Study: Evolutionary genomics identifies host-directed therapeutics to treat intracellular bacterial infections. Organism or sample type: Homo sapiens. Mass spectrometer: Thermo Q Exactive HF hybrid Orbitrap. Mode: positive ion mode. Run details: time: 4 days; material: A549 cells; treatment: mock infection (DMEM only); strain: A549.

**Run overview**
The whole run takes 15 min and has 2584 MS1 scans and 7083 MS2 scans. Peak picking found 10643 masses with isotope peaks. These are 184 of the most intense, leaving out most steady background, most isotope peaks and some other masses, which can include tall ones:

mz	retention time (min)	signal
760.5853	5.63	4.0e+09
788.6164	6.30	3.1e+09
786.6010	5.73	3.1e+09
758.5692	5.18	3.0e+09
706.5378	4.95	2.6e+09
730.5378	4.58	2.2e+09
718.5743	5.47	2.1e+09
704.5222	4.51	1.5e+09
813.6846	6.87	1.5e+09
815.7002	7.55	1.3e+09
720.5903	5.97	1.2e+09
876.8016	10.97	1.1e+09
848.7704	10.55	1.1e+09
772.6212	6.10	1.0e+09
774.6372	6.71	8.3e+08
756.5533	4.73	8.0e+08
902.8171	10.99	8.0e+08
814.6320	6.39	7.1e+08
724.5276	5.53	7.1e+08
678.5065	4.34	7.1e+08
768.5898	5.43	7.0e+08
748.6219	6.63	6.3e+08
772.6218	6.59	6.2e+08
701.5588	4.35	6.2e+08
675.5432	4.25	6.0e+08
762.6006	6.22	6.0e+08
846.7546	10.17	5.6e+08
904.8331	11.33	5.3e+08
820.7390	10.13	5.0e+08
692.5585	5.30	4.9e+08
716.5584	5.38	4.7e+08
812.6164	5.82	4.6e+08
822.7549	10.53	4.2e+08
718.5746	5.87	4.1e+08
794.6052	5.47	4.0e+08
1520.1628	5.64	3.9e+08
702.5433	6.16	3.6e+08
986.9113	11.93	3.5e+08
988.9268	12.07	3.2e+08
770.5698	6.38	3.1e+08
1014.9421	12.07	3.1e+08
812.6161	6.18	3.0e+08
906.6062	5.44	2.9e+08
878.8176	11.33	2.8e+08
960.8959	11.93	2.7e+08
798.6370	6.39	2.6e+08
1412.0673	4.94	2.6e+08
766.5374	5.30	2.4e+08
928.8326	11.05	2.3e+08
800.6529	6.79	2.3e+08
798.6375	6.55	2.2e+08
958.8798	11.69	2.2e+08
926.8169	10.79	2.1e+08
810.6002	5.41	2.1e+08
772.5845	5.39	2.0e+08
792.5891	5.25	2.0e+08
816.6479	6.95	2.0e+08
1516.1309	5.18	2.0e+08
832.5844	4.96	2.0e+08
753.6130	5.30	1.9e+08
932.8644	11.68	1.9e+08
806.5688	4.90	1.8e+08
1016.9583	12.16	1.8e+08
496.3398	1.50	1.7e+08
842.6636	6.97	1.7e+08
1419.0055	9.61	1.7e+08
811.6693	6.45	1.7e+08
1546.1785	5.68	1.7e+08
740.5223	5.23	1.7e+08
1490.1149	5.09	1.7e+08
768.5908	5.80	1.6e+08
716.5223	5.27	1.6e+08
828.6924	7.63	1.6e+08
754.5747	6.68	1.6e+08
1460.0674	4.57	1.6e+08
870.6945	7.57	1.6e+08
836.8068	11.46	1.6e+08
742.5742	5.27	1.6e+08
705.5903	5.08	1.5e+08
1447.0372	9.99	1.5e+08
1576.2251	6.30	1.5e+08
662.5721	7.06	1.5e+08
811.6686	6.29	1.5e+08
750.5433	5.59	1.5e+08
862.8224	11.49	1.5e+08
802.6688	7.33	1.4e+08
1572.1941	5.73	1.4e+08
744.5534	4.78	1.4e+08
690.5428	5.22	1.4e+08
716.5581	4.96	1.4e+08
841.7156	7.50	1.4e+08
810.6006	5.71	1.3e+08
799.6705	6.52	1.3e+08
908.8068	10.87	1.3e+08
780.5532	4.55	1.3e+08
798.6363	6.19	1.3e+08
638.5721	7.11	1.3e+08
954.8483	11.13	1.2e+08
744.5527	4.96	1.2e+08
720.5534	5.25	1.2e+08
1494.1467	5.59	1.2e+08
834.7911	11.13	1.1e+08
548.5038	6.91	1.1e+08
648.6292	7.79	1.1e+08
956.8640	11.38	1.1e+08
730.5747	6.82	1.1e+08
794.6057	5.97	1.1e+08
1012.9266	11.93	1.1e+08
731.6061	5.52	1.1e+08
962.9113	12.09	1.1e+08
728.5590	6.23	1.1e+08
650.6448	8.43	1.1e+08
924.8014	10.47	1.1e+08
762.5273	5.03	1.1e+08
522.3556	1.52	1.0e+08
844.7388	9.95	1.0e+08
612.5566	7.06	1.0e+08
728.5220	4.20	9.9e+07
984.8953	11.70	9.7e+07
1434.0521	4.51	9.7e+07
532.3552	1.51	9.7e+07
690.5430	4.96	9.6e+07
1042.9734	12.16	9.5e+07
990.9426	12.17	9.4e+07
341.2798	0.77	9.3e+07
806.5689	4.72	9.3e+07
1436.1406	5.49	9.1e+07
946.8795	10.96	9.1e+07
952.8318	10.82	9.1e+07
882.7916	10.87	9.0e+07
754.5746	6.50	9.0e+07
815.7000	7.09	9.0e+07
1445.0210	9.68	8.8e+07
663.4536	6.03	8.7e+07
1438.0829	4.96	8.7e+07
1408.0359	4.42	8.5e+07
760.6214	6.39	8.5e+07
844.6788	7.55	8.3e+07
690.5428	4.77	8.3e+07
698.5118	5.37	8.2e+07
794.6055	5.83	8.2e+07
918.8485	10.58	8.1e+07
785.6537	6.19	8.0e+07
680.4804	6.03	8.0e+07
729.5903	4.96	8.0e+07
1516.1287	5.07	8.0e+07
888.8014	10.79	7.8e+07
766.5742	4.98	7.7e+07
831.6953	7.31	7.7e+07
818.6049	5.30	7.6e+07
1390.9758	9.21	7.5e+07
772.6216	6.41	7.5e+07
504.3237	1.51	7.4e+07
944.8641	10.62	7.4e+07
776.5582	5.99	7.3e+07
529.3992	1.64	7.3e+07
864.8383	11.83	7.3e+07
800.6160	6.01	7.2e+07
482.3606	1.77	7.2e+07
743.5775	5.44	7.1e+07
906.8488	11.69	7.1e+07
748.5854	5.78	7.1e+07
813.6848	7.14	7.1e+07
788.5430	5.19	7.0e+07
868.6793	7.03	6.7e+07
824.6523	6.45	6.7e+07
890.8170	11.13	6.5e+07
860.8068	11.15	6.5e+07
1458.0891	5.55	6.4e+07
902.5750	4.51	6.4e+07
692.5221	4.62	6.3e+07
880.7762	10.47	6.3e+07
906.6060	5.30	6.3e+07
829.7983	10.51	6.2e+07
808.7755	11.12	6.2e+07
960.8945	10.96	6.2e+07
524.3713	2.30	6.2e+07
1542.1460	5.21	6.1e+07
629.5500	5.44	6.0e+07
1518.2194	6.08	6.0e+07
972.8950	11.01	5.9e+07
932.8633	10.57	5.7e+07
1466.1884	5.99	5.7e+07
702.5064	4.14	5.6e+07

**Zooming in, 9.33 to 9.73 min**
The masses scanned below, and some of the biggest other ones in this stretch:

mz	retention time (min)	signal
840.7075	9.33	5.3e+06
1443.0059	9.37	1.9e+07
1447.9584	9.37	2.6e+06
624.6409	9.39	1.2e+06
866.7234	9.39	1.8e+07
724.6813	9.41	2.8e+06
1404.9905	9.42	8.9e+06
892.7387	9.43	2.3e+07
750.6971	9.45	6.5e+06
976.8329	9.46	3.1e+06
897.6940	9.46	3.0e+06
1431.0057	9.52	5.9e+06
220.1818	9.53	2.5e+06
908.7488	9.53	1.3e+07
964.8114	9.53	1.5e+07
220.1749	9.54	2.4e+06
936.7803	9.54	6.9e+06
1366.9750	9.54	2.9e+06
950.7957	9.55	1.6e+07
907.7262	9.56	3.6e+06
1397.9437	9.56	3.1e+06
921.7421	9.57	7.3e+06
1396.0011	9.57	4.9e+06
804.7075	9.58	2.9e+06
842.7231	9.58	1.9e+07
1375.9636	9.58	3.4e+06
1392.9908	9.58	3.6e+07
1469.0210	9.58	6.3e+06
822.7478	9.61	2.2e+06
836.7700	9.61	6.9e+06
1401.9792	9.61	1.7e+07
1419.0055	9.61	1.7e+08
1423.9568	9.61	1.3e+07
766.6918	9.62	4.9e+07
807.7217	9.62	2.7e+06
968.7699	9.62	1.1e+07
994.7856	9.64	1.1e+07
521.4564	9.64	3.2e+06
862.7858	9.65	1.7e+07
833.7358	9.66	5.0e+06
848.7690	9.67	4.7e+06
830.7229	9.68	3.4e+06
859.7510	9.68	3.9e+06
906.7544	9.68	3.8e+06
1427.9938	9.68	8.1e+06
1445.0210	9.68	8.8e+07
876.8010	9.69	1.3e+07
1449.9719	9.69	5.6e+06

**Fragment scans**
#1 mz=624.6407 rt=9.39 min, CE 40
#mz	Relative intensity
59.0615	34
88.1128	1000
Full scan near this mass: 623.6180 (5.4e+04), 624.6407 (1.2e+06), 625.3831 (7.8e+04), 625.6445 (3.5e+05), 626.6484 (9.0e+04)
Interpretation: Fragments with one fitting formula: 88.1128 C5H14N+. Candidate ion formulas, none certain: C39H82N3O2+, score 0.13.

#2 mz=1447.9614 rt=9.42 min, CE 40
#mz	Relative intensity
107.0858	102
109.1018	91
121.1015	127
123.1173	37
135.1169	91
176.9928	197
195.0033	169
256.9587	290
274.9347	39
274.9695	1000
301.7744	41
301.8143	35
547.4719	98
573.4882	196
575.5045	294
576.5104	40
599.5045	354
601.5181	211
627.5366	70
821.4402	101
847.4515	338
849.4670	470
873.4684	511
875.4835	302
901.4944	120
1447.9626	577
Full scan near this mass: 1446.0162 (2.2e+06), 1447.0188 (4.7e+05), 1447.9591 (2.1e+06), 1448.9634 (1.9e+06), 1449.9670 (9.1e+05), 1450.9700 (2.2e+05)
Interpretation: Tentatively the lipid CL 70:6 (C79H142O17P2, [M+Na]+). Much of the strong signal is not assigned to this ion.

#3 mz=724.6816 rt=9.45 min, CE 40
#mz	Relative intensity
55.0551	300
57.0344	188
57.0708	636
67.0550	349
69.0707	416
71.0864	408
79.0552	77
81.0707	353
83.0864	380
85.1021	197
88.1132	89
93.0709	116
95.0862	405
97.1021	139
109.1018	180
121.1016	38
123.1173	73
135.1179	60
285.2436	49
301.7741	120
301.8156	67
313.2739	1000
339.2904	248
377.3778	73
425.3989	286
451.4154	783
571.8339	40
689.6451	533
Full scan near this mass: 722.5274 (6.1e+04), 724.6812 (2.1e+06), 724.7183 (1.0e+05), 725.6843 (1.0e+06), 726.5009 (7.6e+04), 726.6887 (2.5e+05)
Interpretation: The fragments point to diacylglycerol: DG 16:0_26:1, C45H86O5, [M+NH4]+.
Peak formulas, by exact mass:
- m/z 55.0551 C4H7+
- m/z 57.0344 C3H5O+
- m/z 57.0708 C4H9+
- m/z 67.0550 C5H7+
- m/z 69.0707 C5H9+
- m/z 71.0864 C5H11+
- m/z 79.0552 C6H7+
- m/z 81.0707 C6H9+
- m/z 83.0864 C6H11+
- m/z 85.1021 C6H13+
- m/z 88.1132 C5H14N+
- m/z 93.0709 C7H9+
- m/z 95.0862 C7H11+
- m/z 97.1021 C7H13+
- m/z 109.1018 C8H13+
- m/z 123.1173 C9H15+
- m/z 135.1179 C10H15+
- m/z 285.2436 C17H33O3+
- m/z 339.2904 C21H39O3+

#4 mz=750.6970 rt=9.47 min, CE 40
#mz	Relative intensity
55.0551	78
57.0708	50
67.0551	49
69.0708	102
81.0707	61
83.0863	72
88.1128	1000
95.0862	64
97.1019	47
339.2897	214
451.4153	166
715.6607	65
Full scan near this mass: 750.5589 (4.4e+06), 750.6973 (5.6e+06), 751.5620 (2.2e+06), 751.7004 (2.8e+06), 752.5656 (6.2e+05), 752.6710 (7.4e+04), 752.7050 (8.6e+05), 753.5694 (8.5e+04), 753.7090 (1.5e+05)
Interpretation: Composition C47H92NO5+; not identified further. Confidence 0.98. Likely class: Glycerolipids.
Peak formulas, by exact mass:
- m/z 55.0551 C4H7+
- m/z 57.0708 C4H9+
- m/z 67.0551 C5H7+
- m/z 69.0708 C5H9+
- m/z 81.0707 C6H9+
- m/z 83.0863 C6H11+
- m/z 95.0862 C7H11+
- m/z 97.1019 C7H13+

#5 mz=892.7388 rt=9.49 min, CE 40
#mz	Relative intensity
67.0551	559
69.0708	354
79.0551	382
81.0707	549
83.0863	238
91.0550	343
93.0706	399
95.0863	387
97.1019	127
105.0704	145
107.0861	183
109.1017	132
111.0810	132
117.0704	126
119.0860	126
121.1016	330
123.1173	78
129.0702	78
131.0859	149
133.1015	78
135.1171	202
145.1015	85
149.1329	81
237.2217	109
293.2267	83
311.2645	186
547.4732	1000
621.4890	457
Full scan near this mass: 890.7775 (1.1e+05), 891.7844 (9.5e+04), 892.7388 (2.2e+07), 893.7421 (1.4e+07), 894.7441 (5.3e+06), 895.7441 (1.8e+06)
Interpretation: Lipid: TG 54:8 (C57H94O6, [M+NH4]+).
Peak formulas, by exact mass:
- m/z 67.0551 C5H7+
- m/z 69.0708 C5H9+
- m/z 79.0551 C6H7+
- m/z 81.0707 C6H9+
- m/z 83.0863 C6H11+
- m/z 91.0550 C7H7+
- m/z 93.0706 C7H9+
- m/z 95.0863 C7H11+
- m/z 97.1019 C7H13+
- m/z 105.0704 C8H9+
- m/z 107.0861 C8H11+
- m/z 109.1017 C8H13+
- m/z 111.0810 C7H11O+
- m/z 117.0704 C9H9+
- m/z 119.0860 C9H11+
- m/z 121.1016 C9H13+
- m/z 123.1173 C9H15+
- m/z 129.0702 C10H9+
- m/z 131.0859 C10H11+
- m/z 133.1015 C10H13+
- m/z 135.1171 C10H15+
- m/z 145.1015 C11H13+
- m/z 149.1329 C11H17+

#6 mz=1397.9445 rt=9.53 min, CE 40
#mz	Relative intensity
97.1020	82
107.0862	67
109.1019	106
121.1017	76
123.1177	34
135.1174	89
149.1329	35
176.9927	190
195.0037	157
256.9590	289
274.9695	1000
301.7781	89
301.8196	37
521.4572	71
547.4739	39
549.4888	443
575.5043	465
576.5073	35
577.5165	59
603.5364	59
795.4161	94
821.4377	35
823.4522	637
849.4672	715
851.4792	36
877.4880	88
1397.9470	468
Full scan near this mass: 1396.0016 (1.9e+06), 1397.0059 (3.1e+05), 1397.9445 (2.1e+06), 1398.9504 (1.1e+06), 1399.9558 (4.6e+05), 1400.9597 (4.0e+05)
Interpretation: Tentatively the lipid CL 66:3 (C75H140O17P2, [M+Na]+). Much of the strong signal is not assigned to this ion.

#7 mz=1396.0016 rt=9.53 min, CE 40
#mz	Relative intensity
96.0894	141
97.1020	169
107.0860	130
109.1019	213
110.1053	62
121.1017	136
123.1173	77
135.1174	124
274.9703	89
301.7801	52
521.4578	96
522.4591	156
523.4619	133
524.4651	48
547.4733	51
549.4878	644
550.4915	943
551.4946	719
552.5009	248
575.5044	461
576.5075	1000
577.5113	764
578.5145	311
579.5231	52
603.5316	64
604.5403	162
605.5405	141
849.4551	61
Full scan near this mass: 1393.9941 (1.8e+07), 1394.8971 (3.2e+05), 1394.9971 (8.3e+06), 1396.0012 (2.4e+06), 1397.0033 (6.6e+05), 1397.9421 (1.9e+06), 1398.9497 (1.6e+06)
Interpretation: Fragments with one fitting formula: 135.1174 C10H15+, 123.1173 C9H15+, 121.1017 C9H13+, 109.1019 C8H13+, 107.0860 C8H11+, 97.1020 C7H13+.

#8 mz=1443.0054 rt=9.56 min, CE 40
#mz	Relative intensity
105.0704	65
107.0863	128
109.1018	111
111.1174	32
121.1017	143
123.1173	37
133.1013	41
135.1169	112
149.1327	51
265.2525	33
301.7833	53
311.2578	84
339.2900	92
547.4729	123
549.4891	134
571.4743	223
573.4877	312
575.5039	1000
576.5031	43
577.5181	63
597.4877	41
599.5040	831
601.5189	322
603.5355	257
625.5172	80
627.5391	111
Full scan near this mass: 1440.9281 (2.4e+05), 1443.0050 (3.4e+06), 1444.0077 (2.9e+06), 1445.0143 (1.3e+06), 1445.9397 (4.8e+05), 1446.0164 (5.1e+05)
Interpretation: Elutes with scan 2, and together they fit one molecule, C79H142O17P2, as [M+Na]+ there and [M+NH4]+ here. So this ion is probably C79H146NO17P2+.

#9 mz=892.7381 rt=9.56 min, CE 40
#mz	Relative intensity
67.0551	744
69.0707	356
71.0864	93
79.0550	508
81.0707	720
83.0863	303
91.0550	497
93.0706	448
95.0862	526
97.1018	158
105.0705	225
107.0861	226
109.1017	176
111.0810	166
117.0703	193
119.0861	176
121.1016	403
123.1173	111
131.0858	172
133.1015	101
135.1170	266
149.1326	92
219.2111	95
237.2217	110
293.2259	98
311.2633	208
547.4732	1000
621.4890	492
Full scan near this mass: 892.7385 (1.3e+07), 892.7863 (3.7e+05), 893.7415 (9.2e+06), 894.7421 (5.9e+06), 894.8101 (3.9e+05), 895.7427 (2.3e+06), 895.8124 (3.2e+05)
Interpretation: Composition C57H98NO6+; not identified further. Confidence 1.00. Likely class: Glycerolipids.
Peak formulas, by exact mass:
- m/z 67.0551 C5H7+
- m/z 69.0707 C5H9+
- m/z 71.0864 C5H11+
- m/z 79.0550 C6H7+
- m/z 81.0707 C6H9+
- m/z 83.0863 C6H11+
- m/z 91.0550 C7H7+
- m/z 93.0706 C7H9+
- m/z 95.0862 C7H11+
- m/z 97.1018 C7H13+
- m/z 105.0705 C8H9+
- m/z 107.0861 C8H11+
- m/z 109.1017 C8H13+
- m/z 111.0810 C7H11O+
- m/z 117.0703 C9H9+
- m/z 119.0861 C9H11+
- m/z 121.1016 C9H13+
- m/z 123.1173 C9H15+
- m/z 131.0858 C10H11+
- m/z 133.1015 C10H13+
- m/z 135.1170 C10H15+
- m/z 149.1326 C11H17+
- m/z 219.2111 C16H27+
- m/z 311.2633 C22H33N+•

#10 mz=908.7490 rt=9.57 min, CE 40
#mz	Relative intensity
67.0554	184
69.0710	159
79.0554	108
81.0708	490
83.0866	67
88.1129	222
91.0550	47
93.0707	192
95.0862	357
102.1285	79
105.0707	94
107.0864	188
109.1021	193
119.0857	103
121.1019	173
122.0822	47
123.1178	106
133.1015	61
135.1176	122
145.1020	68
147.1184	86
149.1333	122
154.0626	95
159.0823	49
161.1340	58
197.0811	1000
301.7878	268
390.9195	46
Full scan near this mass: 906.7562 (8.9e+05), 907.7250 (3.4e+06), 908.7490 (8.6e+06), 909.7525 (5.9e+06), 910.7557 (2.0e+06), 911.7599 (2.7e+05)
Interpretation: Fragments with one fitting formula: 149.1333 C11H17+, 145.1020 C11H13+, 135.1176 C10H15+, 133.1015 C10H13+, 123.1178 C9H15+, 121.1019 C9H13+, 109.1021 C8H13+, 107.0864 C8H11+, 105.0707 C8H9+, 102.1285 C6H16N+, 95.0862 C7H11+, 93.0707 C7H9+, 88.1129 C5H14N+, 81.0708 C6H9+.

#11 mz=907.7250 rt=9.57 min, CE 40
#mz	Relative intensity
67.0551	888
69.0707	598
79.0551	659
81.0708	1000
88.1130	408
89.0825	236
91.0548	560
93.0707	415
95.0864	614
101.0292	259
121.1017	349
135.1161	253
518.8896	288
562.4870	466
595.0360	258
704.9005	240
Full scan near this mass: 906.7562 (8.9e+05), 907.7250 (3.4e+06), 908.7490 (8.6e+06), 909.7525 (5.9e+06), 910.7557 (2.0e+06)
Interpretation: Fragments with one fitting formula: 121.1017 C9H13+, 95.0864 C7H11+, 93.0707 C7H9+, 91.0548 C7H7+, 88.1130 C5H14N+, 81.0708 C6H9+, 79.0551 C6H7+, 69.0707 C5H9+, 67.0551 C5H7+. Commonly read as 91.0548 (benzyl or tropylium), though other structures fit.

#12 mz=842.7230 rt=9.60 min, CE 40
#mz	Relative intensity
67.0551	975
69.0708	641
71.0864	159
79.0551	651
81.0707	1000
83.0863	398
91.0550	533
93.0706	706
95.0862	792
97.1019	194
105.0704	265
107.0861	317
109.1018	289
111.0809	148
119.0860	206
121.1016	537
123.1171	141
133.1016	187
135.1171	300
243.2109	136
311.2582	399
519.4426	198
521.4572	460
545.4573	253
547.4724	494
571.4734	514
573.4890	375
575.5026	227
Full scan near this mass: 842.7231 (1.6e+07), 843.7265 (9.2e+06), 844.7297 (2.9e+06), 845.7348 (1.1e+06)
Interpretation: Level 3: TG 50:5 | C53H92O6 | [M+NH4]+.
Peak formulas, by exact mass:
- m/z 67.0551 C5H7+
- m/z 69.0708 C5H9+
- m/z 71.0864 C5H11+
- m/z 79.0551 C6H7+
- m/z 81.0707 C6H9+
- m/z 83.0863 C6H11+
- m/z 91.0550 C7H7+
- m/z 93.0706 C7H9+
- m/z 95.0862 C7H11+
- m/z 97.1019 C7H13+
- m/z 105.0704 C8H9+
- m/z 107.0861 C8H11+
- m/z 109.1018 C8H13+
- m/z 111.0809 C7H11O+
- m/z 119.0860 C9H11+
- m/z 121.1016 C9H13+
- m/z 123.1171 C9H15+
- m/z 133.1016 C10H13+
- m/z 135.1171 C10H15+
- m/z 519.4426 C33H59O4+

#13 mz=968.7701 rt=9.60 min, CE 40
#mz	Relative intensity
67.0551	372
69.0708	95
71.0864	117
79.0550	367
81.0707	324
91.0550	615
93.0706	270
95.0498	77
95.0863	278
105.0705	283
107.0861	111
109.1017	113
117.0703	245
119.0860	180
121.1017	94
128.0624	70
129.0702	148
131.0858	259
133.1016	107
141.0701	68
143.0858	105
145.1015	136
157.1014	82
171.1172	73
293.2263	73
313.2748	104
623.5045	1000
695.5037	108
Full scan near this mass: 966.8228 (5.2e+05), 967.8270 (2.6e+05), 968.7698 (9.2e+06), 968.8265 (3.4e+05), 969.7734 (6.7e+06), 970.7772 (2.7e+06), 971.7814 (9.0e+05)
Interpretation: Level 3: TG 60:12 | C63H98O6 | [M+NH4]+.
Peak formulas, by exact mass:
- m/z 67.0551 C5H7+
- m/z 69.0708 C5H9+
- m/z 71.0864 C5H11+
- m/z 79.0550 C6H7+
- m/z 81.0707 C6H9+
- m/z 91.0550 C7H7+
- m/z 93.0706 C7H9+
- m/z 95.0498 C6H7O+
- m/z 95.0863 C7H11+
- m/z 105.0705 C8H9+
- m/z 107.0861 C8H11+
- m/z 109.1017 C8H13+
- m/z 117.0703 C9H9+
- m/z 119.0860 C9H11+
- m/z 121.1017 C9H13+
- m/z 129.0702 C10H9+
- m/z 131.0858 C10H11+
- m/z 133.1016 C10H13+
- m/z 141.0701 C11H9+
- m/z 143.0858 C11H11+
- m/z 145.1015 C11H13+
- m/z 157.1014 C12H13+
- m/z 171.1172 C13H15+
- m/z 313.2748 C19H37O3+

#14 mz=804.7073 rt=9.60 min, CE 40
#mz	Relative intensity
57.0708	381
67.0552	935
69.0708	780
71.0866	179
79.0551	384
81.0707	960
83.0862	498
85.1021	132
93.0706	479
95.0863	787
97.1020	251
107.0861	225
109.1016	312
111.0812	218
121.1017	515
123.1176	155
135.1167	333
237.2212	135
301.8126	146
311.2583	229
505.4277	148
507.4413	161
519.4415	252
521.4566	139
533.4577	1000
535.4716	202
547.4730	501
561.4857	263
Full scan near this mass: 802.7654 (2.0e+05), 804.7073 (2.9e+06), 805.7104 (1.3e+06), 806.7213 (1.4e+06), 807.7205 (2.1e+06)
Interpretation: triacylglycerol; TG 47:3; C50H90O6; [M+NH4]+.
Peak formulas, by exact mass:
- m/z 57.0708 C4H9+
- m/z 67.0552 C5H7+
- m/z 69.0708 C5H9+
- m/z 71.0866 C5H11+
- m/z 79.0551 C6H7+
- m/z 81.0707 C6H9+
- m/z 83.0862 C6H11+
- m/z 85.1021 C6H13+
- m/z 93.0706 C7H9+
- m/z 95.0863 C7H11+
- m/z 97.1020 C7H13+
- m/z 107.0861 C8H11+
- m/z 109.1016 C8H13+
- m/z 111.0812 C7H11O+
- m/z 121.1017 C9H13+
- m/z 123.1176 C9H15+
- m/z 135.1167 C10H15+
- m/z 505.4277 C32H57O4+

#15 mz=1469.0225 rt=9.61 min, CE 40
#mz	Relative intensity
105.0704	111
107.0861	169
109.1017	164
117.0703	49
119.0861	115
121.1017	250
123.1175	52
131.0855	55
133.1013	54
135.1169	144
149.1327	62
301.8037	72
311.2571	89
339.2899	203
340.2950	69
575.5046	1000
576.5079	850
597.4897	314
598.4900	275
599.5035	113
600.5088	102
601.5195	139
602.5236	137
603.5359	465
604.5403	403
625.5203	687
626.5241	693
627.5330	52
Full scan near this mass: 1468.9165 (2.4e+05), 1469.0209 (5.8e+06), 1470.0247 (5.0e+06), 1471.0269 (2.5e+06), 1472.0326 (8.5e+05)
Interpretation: Composition C81H148NO17P2+; not identified further. Much of the strong signal is not assigned to this ion.

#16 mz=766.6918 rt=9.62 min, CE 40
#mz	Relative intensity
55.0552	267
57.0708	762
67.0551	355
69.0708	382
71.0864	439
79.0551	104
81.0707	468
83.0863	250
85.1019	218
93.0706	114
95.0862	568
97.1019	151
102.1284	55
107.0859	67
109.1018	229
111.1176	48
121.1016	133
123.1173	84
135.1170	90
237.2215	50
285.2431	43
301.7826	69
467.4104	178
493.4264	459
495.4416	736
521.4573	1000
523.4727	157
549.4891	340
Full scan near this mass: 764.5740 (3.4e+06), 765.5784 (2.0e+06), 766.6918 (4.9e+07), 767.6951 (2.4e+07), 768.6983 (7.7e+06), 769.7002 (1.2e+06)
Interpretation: triacylglycerol; TG 44:1; C47H88O6; [M+NH4]+.
Peak formulas, by exact mass:
- m/z 55.0552 C4H7+
- m/z 57.0708 C4H9+
- m/z 67.0551 C5H7+
- m/z 69.0708 C5H9+
- m/z 71.0864 C5H11+
- m/z 79.0551 C6H7+
- m/z 81.0707 C6H9+
- m/z 83.0863 C6H11+
- m/z 85.1019 C6H13+
- m/z 93.0706 C7H9+
- m/z 95.0862 C7H11+
- m/z 97.1019 C7H13+
- m/z 102.1284 C6H16N+
- m/z 107.0859 C8H11+
- m/z 109.1018 C8H13+
- m/z 111.1176 C8H15+
- m/z 121.1016 C9H13+
- m/z 123.1173 C9H15+
- m/z 135.1170 C10H15+

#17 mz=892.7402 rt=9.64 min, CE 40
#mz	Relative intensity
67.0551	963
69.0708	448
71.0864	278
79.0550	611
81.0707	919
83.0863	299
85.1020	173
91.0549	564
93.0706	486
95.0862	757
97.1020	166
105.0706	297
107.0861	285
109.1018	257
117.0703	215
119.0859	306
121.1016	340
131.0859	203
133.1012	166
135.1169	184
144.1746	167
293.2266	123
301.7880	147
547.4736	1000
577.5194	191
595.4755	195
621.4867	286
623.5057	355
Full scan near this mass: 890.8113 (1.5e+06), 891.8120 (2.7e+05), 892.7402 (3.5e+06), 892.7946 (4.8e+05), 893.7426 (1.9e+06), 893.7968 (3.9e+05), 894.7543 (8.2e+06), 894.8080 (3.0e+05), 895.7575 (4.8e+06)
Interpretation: Composition C57H98NO6+; not identified further. Confidence 1.00. Likely class: Glycerolipids.
Peak formulas, by exact mass:
- m/z 67.0551 C5H7+
- m/z 69.0708 C5H9+
- m/z 71.0864 C5H11+
- m/z 79.0550 C6H7+
- m/z 81.0707 C6H9+
- m/z 83.0863 C6H11+
- m/z 85.1020 C6H13+
- m/z 91.0549 C7H7+
- m/z 93.0706 C7H9+
- m/z 95.0862 C7H11+
- m/z 97.1020 C7H13+
- m/z 105.0706 C8H9+
- m/z 107.0861 C8H11+
- m/z 109.1018 C8H13+
- m/z 117.0703 C9H9+
- m/z 119.0859 C9H11+
- m/z 121.1016 C9H13+
- m/z 131.0859 C10H11+
- m/z 133.1012 C10H13+
- m/z 135.1169 C10H15+
- m/z 595.4755 C39H63O4+
- m/z 623.5057 C41H67O4+

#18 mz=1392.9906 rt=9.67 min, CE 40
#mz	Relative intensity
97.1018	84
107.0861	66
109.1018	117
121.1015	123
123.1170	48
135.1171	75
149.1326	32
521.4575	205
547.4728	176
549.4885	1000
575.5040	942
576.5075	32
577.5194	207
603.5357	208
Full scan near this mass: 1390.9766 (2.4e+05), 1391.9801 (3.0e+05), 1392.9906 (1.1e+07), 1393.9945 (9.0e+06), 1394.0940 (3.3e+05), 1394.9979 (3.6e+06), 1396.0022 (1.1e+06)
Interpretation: Appears at about the same time as scan 6, and the two masses fit one molecule, C75H140O17P2, as [M+Na]+ there and [M+NH4]+ here. The ion is then C75H144NO17P2+.

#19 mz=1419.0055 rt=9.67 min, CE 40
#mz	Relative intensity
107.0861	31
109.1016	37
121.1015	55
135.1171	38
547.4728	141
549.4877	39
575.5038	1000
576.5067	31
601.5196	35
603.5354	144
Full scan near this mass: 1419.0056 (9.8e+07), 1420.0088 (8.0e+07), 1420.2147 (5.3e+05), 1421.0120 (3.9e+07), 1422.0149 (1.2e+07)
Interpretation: Composition C77H146NO17P2+; not identified further. Much of the strong signal is not assigned to this ion.

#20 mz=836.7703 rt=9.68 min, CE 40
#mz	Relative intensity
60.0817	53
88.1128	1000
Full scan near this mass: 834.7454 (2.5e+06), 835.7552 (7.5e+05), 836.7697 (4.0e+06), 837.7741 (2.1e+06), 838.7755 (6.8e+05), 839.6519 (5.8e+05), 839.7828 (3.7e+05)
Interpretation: Best ion formula, uncertain: C52H102NO6+. Confidence 0.83. Likely class: Glycerolipids.

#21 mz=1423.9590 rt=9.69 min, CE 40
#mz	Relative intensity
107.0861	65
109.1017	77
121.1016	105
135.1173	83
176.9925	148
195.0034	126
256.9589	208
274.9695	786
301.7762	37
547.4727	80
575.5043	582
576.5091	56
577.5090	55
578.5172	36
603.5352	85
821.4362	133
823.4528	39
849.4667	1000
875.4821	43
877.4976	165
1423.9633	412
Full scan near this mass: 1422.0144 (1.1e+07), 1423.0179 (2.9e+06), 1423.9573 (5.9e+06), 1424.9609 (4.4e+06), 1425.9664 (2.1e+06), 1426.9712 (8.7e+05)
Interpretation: Comes out with scan 19, and the two masses fit one molecule, C77H142O17P2, as [M+NH4]+ there and [M+Na]+ here. That would make the ion C77H142NaO17P2+.

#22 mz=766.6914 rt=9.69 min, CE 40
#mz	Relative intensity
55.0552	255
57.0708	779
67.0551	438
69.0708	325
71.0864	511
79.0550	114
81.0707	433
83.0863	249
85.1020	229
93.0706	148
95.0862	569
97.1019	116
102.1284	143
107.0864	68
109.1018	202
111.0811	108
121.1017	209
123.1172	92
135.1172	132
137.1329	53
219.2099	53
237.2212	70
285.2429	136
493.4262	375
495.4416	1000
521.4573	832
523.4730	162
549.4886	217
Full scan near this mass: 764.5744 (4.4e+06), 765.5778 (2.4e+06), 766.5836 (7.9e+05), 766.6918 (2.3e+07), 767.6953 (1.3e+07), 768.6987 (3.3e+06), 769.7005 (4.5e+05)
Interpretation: Composition C47H92NO6+; not identified further. Confidence 1.00. Likely class: Glycerolipids.
Peak formulas, by exact mass:
- m/z 55.0552 C4H7+
- m/z 57.0708 C4H9+
- m/z 67.0551 C5H7+
- m/z 69.0708 C5H9+
- m/z 71.0864 C5H11+
- m/z 79.0550 C6H7+
- m/z 81.0707 C6H9+
- m/z 83.0863 C6H11+
- m/z 85.1020 C6H13+
- m/z 93.0706 C7H9+
- m/z 95.0862 C7H11+
- m/z 97.1019 C7H13+
- m/z 107.0864 C8H11+
- m/z 109.1018 C8H13+
- m/z 111.0811 C7H11O+
- m/z 121.1017 C9H13+
- m/z 123.1172 C9H15+
- m/z 135.1172 C10H15+
- m/z 137.1329 C10H17+

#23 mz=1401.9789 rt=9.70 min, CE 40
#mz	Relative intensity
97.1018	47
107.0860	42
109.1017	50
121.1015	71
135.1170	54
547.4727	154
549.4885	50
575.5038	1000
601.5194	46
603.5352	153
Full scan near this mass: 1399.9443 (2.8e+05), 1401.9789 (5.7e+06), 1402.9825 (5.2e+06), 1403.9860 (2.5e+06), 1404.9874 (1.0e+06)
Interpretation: Elutes with scan 19, and together they fit one molecule, C77H142O17P2, as [M+NH4]+ there and [M+H]+ here. That would make the ion C77H143O17P2+.

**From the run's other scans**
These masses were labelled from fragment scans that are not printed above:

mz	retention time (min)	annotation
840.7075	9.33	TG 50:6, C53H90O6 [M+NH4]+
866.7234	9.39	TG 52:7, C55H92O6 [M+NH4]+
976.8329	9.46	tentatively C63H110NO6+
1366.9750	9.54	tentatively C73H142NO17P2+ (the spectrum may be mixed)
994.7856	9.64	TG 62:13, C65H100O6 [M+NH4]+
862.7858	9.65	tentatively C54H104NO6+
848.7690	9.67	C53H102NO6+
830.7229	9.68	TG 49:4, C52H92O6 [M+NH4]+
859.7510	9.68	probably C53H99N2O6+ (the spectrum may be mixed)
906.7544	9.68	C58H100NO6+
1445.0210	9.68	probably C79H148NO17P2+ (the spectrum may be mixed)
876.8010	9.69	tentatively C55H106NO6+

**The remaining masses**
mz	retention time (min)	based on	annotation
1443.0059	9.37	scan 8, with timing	probably [M+NH4]+ of the molecule that gives 1447.9584 (tentatively CL 70:6)
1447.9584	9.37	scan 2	tentatively CL 70:6, C79H142O17P2 [M+Na]+ (the spectrum may be mixed)
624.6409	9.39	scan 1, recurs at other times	unknown (perhaps background, or a peak's tail)
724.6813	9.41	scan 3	DG 16:0_26:1, C45H86O5 [M+NH4]+
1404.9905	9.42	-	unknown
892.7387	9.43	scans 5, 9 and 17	TG 54:8, C57H94O6 [M+NH4]+
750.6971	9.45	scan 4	C47H92NO5+
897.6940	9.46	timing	probably [M+Na]+ of the molecule that gives 892.7387 (TG 54:8)
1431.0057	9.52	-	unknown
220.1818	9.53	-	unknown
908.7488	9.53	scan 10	unknown
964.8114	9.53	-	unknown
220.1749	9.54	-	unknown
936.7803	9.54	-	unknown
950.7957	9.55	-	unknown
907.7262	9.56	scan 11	unknown
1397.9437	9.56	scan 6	tentatively CL 66:3, C75H140O17P2 [M+Na]+ (the spectrum may be mixed)
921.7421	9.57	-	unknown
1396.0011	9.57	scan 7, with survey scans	probably an isotope peak of 1392.9908
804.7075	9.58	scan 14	TG 47:3, C50H90O6 [M+NH4]+
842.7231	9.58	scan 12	TG 50:5, C53H92O6 [M+NH4]+
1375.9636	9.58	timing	probably [M+H]+ of the molecule that gives 1397.9437 (tentatively CL 66:3)
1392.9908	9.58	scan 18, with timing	probably [M+NH4]+ of the molecule that gives 1397.9437 (tentatively CL 66:3)
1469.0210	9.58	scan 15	probably C81H148NO17P2+ (the spectrum may be mixed)
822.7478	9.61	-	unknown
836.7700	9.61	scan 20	tentatively C52H102NO6+
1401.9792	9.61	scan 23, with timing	probably [M+H]+ of the molecule that gives 1419.0055 (C77H142O17P2)
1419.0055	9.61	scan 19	probably C77H146NO17P2+ (the spectrum may be mixed), which with 1401.9792 and 1423.9568 fits [M+NH4]+ of C77H142O17P2
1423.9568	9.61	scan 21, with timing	probably [M+Na]+ of the molecule that gives 1419.0055 (C77H142O17P2)
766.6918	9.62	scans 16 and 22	TG 44:1, C47H88O6 [M+NH4]+
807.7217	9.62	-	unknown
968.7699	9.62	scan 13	TG 60:12, C63H98O6 [M+NH4]+
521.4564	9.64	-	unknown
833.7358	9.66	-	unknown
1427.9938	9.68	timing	probably [M+H]+ of the molecule that gives 1445.0210 (C79H144O17P2)
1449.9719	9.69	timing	probably [M+Na]+ of the molecule that gives 1445.0210 (C79H144O17P2)

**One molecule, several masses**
- At 9.37 min, 2 masses probably come from one molecule, tentatively CL 70:6 (C79H142O17P2): 1447.9584 [M+Na]+ and 1443.0059 [M+NH4]+.
- At 9.43 min, 2 masses probably come from one molecule, TG 54:8 (C57H94O6): 892.7387 [M+NH4]+ and 897.6940 [M+Na]+.
- At 9.56 min, 3 masses probably come from one molecule, tentatively CL 66:3 (C75H140O17P2): 1397.9437 [M+Na]+, 1375.9636 [M+H]+ and 1392.9908 [M+NH4]+.
- At 9.61 min, 3 masses probably come from one molecule, C77H142O17P2: 1419.0055 [M+NH4]+, 1401.9792 [M+H]+ and 1423.9568 [M+Na]+.
- At 9.68 min, 3 masses probably come from one molecule, C79H144O17P2: 1445.0210 [M+NH4]+, 1427.9938 [M+H]+ and 1449.9719 [M+Na]+.